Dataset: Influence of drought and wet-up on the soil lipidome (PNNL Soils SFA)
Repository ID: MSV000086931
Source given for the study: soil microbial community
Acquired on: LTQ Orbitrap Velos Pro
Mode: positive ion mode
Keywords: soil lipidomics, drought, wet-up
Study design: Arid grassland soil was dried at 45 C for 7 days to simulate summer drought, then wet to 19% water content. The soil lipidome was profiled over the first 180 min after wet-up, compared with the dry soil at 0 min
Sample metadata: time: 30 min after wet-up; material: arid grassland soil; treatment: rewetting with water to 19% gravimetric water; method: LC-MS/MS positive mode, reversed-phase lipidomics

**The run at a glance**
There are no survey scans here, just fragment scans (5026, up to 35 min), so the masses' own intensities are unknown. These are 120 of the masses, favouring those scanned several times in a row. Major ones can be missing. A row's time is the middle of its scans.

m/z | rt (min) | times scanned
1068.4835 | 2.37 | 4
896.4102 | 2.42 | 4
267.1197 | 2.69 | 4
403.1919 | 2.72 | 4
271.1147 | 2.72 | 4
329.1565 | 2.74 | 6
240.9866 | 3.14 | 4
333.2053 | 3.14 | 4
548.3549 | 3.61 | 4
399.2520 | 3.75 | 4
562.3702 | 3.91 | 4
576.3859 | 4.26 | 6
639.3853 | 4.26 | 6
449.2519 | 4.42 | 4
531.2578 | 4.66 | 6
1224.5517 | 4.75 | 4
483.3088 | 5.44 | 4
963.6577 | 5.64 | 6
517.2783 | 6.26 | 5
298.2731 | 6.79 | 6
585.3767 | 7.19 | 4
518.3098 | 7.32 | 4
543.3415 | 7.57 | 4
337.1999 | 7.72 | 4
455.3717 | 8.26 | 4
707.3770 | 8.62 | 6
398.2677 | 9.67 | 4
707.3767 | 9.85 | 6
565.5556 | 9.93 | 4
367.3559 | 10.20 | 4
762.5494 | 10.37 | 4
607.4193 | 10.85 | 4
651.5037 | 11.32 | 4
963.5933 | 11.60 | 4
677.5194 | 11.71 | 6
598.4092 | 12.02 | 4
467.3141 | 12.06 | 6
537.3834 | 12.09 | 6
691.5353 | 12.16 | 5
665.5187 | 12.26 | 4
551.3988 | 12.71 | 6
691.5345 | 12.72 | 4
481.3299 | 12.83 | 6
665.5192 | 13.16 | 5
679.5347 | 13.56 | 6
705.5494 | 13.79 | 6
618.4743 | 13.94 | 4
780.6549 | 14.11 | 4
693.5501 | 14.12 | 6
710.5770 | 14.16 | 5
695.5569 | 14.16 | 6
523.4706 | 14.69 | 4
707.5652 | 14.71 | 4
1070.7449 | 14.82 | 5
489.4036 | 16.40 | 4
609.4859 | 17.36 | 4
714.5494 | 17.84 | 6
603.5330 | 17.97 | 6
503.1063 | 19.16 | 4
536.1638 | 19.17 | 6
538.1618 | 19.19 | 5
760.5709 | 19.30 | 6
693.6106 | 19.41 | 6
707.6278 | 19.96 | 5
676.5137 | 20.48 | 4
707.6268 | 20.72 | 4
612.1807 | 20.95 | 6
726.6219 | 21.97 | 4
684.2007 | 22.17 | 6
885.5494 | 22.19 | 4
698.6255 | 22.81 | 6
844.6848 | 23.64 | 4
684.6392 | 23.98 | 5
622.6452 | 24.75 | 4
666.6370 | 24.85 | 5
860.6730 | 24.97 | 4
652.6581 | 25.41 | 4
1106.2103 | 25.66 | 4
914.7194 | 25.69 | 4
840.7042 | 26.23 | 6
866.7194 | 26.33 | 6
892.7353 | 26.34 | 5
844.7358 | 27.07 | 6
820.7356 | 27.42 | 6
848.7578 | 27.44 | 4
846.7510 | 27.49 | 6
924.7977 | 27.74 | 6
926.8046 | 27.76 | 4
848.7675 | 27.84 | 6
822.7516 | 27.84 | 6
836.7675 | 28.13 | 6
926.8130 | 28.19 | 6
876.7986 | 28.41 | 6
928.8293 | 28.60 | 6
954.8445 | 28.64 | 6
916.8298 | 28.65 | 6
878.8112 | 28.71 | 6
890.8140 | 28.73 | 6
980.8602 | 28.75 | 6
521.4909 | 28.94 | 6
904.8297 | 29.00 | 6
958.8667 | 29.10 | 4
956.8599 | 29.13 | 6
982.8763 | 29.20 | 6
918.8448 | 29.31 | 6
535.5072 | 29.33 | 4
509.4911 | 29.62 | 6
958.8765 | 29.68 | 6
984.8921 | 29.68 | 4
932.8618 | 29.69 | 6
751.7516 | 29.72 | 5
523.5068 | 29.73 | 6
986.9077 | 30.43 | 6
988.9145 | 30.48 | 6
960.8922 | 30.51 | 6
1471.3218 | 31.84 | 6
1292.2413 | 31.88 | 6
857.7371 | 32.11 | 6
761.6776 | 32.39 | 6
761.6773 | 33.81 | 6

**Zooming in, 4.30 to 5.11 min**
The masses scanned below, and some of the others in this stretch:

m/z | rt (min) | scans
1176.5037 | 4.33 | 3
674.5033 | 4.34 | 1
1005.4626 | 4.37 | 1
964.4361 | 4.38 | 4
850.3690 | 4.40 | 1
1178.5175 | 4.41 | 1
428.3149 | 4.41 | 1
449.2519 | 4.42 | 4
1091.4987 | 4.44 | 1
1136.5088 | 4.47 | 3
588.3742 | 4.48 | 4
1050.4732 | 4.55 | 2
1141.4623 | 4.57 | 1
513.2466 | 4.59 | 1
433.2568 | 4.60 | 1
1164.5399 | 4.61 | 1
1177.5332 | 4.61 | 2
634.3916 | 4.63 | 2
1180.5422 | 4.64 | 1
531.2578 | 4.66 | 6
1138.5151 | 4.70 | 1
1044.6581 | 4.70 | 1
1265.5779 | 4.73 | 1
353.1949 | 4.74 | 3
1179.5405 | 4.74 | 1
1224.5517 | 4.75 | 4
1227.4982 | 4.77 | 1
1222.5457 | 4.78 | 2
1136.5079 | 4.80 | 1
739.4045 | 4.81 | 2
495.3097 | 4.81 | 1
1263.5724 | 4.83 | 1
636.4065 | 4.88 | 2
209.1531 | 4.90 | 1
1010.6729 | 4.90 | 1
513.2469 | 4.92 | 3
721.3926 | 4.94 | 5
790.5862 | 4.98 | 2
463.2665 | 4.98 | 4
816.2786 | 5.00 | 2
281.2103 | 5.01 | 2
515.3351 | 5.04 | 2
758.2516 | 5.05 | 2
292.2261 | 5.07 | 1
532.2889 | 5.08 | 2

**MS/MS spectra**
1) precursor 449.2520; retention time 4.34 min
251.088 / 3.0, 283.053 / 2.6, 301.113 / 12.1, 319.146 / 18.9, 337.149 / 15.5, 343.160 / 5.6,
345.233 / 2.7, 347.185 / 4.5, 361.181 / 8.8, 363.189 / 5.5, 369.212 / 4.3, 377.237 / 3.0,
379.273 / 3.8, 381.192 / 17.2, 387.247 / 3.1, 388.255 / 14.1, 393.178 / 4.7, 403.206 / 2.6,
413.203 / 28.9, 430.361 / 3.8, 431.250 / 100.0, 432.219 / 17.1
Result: Composition C25H37O7+; not identified further. This scan alone may not settle the call. Some main peaks are unassigned, so the spectrum may be mixed.

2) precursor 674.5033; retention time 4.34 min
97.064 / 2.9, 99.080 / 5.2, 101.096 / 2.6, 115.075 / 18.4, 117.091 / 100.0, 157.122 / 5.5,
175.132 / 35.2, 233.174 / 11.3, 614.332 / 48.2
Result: [M+NH4]+ of C33H68O12; best candidate, uncertain: PPG (11), CC(O)COC(C)COC(C)COC(C)COC(C)COC(C)COC(C)COC(C)COC(C)COC(C)COC(C)CO. Confidence 0.69.
Peaks: 99.080 = C6H11O+; 115.075 = C6H11O2+; 117.091 = C6H13O2+; 157.122 = C9H17O2+; 175.132 = C9H19O3+; 233.174 = C12H25O4+
Structure candidates for C33H68O12 [M+NH4]+, most likely first: PPG (11), CC(O)COC(C)COC(C)COC(C)COC(C)COC(C)COC(C)COC(C)COC(C)COC(C)COC(C)CO (69%); not listed (31%)

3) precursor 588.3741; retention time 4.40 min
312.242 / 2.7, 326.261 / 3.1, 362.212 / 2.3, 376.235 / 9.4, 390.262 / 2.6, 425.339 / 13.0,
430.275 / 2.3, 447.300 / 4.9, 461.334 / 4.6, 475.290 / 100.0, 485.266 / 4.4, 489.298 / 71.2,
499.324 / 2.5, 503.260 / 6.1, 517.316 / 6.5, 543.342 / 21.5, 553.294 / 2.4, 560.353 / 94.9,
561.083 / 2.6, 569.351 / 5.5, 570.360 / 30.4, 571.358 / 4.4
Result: Ion formula probably C31H50N5O6+. Confidence 0.80. Likely class: Carboxylic acids and derivatives.
Peaks: 447.300 = C29H39N2O2+; 475.290 = C25H39N4O5+; 485.266 = C27H37N2O6+; 489.298 = C30H39N3O3+•; 517.316 = C31H41N4O3+; 560.353 = C30H48N4O6+•; 570.360 = C31H48N5O5+

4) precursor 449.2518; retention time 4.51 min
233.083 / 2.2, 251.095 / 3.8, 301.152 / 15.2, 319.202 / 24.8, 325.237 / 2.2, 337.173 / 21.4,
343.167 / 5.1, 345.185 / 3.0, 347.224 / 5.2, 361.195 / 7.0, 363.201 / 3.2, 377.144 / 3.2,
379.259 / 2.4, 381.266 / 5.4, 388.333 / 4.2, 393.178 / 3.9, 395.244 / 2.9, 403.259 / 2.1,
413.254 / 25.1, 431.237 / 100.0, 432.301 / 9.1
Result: Ion formula probably C25H37O7+.

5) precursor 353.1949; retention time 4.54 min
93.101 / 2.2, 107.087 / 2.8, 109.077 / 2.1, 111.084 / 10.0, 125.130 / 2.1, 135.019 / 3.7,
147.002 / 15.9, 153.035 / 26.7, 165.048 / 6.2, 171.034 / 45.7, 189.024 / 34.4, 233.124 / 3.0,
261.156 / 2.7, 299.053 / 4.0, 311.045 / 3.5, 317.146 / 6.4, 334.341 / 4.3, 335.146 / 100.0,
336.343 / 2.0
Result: Composition C19H29O6+; not identified further. This scan alone may not settle the call. Some main peaks are unassigned, so the spectrum may be mixed.

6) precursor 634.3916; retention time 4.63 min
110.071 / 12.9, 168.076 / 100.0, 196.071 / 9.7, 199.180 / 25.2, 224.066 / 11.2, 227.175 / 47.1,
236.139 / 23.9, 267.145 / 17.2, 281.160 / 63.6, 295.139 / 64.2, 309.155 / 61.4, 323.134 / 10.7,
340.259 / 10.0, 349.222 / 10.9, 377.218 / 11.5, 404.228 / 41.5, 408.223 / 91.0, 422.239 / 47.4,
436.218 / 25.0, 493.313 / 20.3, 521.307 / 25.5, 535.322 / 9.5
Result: Likely formula C31H51N7O7 ([M+H]+, ion C31H52N7O7+). Confidence 0.71.
Peaks: 110.071 = C5H8N3+; 168.076 = C7H10N3O2+; 196.071 = C8H10N3O3+; 199.180 = C11H23N2O+; 227.175 = C12H23N2O2+; 236.139 = C12H18N3O2+; 267.145 = C12H19N4O3+; 281.160 = C13H21N4O3+; 295.139 = C13H19N4O4+; 309.155 = C14H21N4O4+; 323.134 = C14H19N4O5+; 340.259 = C18H34N3O3+; 377.218 = C19H29N4O4+; 404.228 = C20H30N5O4+; 408.223 = C19H30N5O5+; 422.239 = C20H32N5O5+; 436.218 = C20H30N5O6+; 521.307 = C25H41N6O6+; 535.322 = C26H43N6O6+

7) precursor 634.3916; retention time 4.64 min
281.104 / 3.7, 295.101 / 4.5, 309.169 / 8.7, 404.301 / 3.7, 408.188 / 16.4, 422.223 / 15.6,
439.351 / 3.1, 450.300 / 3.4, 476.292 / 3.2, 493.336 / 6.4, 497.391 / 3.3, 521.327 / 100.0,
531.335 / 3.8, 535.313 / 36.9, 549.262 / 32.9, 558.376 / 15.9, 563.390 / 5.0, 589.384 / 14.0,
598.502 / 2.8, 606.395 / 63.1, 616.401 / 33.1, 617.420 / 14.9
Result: Ion formula probably C31H52N7O7+. This scan alone may not settle the call.

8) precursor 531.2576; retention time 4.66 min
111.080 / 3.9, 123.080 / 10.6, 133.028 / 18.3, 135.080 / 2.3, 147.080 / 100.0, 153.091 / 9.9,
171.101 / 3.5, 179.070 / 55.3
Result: Tentative formulas, best first: C29H39O9+, score 0.86. Under C29H39O9+: assigned product ions: 179.070 C10H11O3+, 153.091 C9H13O2+, 147.080 C10H11O+, 133.028 C8H5O2+, 123.080 C8H11O+.

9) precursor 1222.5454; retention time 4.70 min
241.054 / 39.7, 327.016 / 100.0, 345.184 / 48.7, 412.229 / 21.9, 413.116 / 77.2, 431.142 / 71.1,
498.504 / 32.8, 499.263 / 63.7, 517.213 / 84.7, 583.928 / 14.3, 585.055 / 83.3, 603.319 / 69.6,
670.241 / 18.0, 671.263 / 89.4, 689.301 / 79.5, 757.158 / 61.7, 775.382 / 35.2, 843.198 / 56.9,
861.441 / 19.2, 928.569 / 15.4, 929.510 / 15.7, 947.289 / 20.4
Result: Ion formula probably C56H88NO28+. Another ion of the same compound would help confirm this. Confidence 0.65.
Peaks: 241.054 = C7H13O9+; 345.184 = C24H25O2+; 413.116 = C29H17O3+; 431.142 = C33H19O+; 498.504 = C35H64N+; 499.263 = C36H35O2+; 843.198 = C32H43O26+; 861.441 = C42H69O18+; 928.569 = C49H84O16+•

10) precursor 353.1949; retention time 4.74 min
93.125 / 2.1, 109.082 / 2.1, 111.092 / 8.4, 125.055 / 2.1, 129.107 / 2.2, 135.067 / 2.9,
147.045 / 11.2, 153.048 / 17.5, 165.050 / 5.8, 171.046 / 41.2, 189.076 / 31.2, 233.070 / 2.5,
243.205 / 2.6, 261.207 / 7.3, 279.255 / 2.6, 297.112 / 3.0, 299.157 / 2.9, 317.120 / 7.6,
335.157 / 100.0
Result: Composition C19H29O6+; not identified further. This scan alone may not settle the call. Some main peaks are unassigned, so the spectrum may be mixed.

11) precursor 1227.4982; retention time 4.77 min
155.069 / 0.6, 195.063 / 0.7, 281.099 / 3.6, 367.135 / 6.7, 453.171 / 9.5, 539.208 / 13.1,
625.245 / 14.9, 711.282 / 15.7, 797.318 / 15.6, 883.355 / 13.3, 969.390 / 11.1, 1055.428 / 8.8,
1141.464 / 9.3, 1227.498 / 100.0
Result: Ion formula probably C56H84NaO28+. Another ion of the same compound would help confirm this. Confidence 0.69.
Peaks: 195.063 = C8H12NaO4+; 281.099 = C12H18NaO6+; 367.135 = C16H24NaO8+; 453.171 = C20H30NaO10+; 1227.498 = C56H84NaO28+ precursor

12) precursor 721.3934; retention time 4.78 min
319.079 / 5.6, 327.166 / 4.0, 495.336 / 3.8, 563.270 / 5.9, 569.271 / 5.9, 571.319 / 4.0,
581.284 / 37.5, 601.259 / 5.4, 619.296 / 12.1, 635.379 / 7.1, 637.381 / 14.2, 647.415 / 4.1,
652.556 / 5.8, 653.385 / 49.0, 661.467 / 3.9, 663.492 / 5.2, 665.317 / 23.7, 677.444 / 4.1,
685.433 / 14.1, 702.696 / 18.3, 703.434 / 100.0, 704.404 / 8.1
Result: Ion formula probably C43H53N4O6+. This scan alone may not settle the call. Some main peaks are unassigned, so the spectrum may be mixed.

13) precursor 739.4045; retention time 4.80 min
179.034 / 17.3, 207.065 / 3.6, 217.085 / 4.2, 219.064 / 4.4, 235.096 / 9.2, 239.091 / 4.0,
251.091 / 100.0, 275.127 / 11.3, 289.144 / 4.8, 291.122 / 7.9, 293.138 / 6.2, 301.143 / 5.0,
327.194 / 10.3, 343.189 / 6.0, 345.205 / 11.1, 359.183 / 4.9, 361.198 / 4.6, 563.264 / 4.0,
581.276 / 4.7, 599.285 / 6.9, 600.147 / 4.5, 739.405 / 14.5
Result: Ion formula probably C43H55N4O7+. Another ion of the same compound would help confirm this. Confidence 0.58.
Peaks: 179.034 = C9H7O4+; 217.085 = C13H13O3+; 219.064 = C12H11O4+; 327.194 = C21H27O3+; 359.183 = C21H27O5+; 563.264 = C34H35N4O4+; 581.276 = C34H37N4O5+; 599.285 = C34H39N4O6+; 739.405 = C43H55N4O7+ precursor

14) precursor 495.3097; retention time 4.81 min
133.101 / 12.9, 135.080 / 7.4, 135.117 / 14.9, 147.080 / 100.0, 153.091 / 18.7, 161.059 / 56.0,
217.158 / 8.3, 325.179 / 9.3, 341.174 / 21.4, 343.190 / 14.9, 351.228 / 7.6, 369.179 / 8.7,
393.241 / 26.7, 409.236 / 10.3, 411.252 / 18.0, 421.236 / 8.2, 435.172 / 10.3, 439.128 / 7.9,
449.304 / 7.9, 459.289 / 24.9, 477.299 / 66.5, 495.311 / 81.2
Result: Precursor ion composition C31H43O5+; no structure assigned.
Peaks: 133.101 = C10H13+; 135.080 = C9H11O+; 135.117 = C10H15+; 147.080 = C10H11O+; 153.091 = C9H13O2+; 161.059 = C10H9O2+; 217.158 = C15H21O+; 325.179 = C21H25O3+; 341.174 = C21H25O4+; 343.190 = C21H27O4+; 393.241 = C26H33O3+; 409.236 = C26H33O4+; 411.252 = C26H35O4+; 421.236 = C27H33O4+; 449.304 = C30H41O3+; 459.289 = C31H39O3+; 477.299 = C31H41O4+; 495.311 = C31H43O5+ precursor

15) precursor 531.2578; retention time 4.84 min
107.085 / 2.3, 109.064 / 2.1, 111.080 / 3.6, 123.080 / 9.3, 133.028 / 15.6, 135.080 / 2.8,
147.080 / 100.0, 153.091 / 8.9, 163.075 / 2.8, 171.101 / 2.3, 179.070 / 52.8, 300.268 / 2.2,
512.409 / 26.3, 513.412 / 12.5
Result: Fragments with one fitting formula: 123.080 C8H11O+. Tentative formulas, best first: C29H39O9+, score 0.32.

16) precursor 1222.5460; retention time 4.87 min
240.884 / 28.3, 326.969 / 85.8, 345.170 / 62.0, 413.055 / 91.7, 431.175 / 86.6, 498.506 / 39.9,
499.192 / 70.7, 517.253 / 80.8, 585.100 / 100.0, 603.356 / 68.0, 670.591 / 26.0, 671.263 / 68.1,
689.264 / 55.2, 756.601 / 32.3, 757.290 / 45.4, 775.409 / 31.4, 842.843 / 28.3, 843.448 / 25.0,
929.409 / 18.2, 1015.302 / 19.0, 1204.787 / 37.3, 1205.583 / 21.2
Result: Ion formula probably C56H88NO28+. Another ion of the same compound would help confirm this. Confidence 0.54.
Peaks: 326.969 = C7H5NO14+•; 345.170 = C20H25O5+; 413.055 = C13H17O15+; 431.175 = C16H31O13+; 517.253 = C39H33O+; 757.290 = C35H49O18+; 775.409 = C38H63O16+; 843.448 = C46H67O14+

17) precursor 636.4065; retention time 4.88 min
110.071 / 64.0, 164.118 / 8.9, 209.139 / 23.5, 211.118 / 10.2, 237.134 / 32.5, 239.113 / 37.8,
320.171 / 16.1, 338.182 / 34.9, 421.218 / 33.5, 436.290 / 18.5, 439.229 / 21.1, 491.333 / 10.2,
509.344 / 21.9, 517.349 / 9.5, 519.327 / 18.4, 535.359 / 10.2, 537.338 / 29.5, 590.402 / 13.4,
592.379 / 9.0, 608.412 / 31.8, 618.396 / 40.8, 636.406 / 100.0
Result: Likely formula C31H53N7O7 ([M+H]+, ion C31H54N7O7+). Confidence 0.78.
Peaks: 110.071 = C5H8N3+; 164.118 = C9H14N3+; 209.139 = C10H17N4O+; 211.118 = C9H15N4O2+; 237.134 = C11H17N4O2+; 239.113 = C10H15N4O3+; 338.182 = C15H24N5O4+; 421.218 = C19H29N6O5+; 436.290 = C22H38N5O4+; 439.229 = C19H31N6O6+; 517.349 = C27H45N6O4+; 535.359 = C27H47N6O5+; 537.338 = C26H45N6O6+; 590.402 = C30H52N7O5+; 592.379 = C29H50N7O6+; 608.412 = C30H54N7O6+; 618.396 = C31H52N7O6+; 636.406 = C31H54N7O7+ precursor

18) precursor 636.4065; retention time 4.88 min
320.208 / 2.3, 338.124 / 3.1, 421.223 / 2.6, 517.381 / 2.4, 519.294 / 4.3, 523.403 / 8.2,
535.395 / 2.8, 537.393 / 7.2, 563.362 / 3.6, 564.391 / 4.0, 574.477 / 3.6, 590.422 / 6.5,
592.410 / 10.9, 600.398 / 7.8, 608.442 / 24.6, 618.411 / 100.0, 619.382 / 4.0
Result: Ion formula probably C31H54N7O7+. This scan alone may not settle the call. Some main peaks are unassigned, so the spectrum may be mixed.

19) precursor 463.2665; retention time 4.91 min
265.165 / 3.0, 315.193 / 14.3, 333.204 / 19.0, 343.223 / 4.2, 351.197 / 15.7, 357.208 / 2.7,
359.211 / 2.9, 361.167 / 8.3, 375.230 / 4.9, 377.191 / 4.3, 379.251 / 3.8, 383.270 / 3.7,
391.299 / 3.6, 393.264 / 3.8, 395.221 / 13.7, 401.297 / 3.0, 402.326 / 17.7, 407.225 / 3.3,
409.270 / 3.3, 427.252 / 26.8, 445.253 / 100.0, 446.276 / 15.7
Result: Ion formula probably C26H39O7+. This scan alone may not settle the call.

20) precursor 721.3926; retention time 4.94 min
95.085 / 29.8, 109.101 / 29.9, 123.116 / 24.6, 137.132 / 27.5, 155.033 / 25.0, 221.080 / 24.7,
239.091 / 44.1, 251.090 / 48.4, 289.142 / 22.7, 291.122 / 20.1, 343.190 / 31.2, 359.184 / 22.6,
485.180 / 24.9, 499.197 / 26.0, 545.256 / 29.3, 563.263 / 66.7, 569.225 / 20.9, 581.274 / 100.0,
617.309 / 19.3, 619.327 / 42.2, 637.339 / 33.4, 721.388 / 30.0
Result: Ion formula probably C43H53N4O6+. This scan alone may not settle the call. Confidence 0.77.
Peaks: 95.085 = C7H11+; 109.101 = C8H13+; 123.116 = C9H15+; 137.132 = C10H17+; 155.033 = C7H7O4+; 221.080 = C12H13O4+; 239.091 = C12H15O5+; 251.090 = C13H15O5+; 289.142 = C17H21O4+; 485.180 = C27H25N4O5+; 499.197 = C28H27N4O5+; 545.256 = C36H35NO4+•; 563.263 = C34H35N4O4+; 581.274 = C34H37N4O5+; 617.309 = C38H41N4O4+; 619.327 = C38H43N4O4+; 721.388 = C43H53N4O6+ precursor

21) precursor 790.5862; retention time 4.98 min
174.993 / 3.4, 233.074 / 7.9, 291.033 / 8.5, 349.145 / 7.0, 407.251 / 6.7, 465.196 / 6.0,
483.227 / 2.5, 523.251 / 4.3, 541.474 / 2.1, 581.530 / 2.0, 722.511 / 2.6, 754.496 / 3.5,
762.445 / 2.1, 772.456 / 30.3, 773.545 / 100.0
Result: Composition C39H84NO14+; not identified further. This scan alone may not settle the call.

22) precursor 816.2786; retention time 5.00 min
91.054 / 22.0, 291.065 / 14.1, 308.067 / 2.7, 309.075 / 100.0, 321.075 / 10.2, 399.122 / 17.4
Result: Ion formula probably C50H42NO10+. Confidence 0.67.
Peaks: 91.054 = C7H7+; 291.065 = C18H11O4+; 309.075 = C18H13O5+; 321.075 = C19H13O5+; 399.122 = C25H19O5+
Structure candidates for C50H38O10 [M+NH4]+, most likely first: O=C(Cc1ccccc1)Oc1c(OC(=O)Cc2ccccc2)c(-c2ccc(O)cc2)c(OC(=O)Cc2ccccc2)c(OC(=O)Cc2ccccc2)c1-c1ccc(O)cc1 (45%); not listed (55%)

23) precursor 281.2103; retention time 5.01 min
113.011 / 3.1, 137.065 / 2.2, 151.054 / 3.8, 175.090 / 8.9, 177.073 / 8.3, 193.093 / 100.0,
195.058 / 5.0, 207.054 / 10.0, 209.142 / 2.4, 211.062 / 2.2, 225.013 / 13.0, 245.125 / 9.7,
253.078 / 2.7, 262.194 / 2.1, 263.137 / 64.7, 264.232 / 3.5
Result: Composition C17H29O3+; not identified further. This scan alone may not settle the call. Some main peaks are unassigned, so the spectrum may be mixed.

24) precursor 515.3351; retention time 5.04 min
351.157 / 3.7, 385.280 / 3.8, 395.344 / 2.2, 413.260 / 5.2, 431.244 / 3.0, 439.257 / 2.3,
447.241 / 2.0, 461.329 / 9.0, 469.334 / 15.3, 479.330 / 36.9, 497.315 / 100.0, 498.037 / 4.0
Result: Composition C31H47O6+; not identified further. This scan alone may not settle the call. Some main peaks are unassigned, so the spectrum may be mixed.

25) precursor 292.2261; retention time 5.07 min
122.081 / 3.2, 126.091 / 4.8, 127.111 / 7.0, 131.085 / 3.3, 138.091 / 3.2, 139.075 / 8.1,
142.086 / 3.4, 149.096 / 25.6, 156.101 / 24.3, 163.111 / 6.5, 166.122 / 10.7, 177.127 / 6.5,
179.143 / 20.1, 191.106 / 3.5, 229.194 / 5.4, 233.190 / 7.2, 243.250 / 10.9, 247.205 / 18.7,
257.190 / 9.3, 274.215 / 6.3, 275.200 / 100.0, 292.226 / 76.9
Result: Composition C18H30NO2+; not identified further. Confidence 0.97.
Peaks: 126.091 = C7H12NO+; 127.111 = C8H15O+; 139.075 = C8H11O2+; 149.096 = C10H13O+; 156.101 = C8H14NO2+; 163.111 = C11H15O+; 166.122 = C10H16NO+; 177.127 = C12H17O+; 179.143 = C12H19O+; 229.194 = C17H25+; 233.190 = C16H25O+; 247.205 = C17H27O+; 257.190 = C18H25O+; 274.215 = C18H28NO+; 275.200 = C18H27O2+; 292.226 = C18H30NO2+ precursor

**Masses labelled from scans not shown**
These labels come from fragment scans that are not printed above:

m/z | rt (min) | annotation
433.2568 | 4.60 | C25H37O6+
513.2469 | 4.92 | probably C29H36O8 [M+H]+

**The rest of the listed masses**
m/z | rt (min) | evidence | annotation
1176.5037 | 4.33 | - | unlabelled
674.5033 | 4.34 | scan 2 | tentatively PPG (11), C33H68O12 [M+NH4]+, usually a lab contaminant
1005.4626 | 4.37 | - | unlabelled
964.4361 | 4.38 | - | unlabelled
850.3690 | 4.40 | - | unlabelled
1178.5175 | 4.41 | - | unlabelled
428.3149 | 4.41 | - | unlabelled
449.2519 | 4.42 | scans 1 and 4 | probably C25H37O7+ (the spectrum may be mixed)
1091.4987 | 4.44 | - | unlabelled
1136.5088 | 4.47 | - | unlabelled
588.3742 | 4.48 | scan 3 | tentatively C31H50N5O6+
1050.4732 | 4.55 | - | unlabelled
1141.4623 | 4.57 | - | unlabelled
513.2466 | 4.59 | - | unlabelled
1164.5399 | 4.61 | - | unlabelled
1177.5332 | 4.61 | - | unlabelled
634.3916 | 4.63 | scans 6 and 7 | probably C31H51N7O7 [M+H]+
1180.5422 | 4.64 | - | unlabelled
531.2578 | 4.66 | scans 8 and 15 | unlabelled
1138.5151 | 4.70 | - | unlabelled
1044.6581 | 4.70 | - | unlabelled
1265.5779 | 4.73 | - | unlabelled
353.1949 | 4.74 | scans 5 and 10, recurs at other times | probably C19H29O6+ (the spectrum may be mixed) (perhaps background, or a peak's tail)
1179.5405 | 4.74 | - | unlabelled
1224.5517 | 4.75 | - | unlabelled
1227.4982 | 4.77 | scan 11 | tentatively C56H84NaO28+
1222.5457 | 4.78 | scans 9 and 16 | tentatively C56H88NO28+
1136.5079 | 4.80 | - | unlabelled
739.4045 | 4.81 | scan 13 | tentatively C43H55N4O7+
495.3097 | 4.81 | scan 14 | C31H43O5+
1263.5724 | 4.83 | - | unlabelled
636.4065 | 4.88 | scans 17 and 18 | probably C31H53N7O7 [M+H]+
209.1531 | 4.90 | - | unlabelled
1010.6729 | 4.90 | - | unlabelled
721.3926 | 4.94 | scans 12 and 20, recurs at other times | tentatively C43H53N4O6+ (the spectrum may be mixed) (perhaps background, or a peak's tail)
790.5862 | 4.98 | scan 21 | probably C39H84NO14+
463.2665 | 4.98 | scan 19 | tentatively C26H39O7+
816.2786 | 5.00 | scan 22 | tentatively C50H42NO10+
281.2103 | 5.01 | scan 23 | probably C17H29O3+ (the spectrum may be mixed)
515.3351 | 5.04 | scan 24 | probably C31H47O6+ (the spectrum may be mixed)
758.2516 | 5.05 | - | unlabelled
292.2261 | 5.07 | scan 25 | C18H30NO2+
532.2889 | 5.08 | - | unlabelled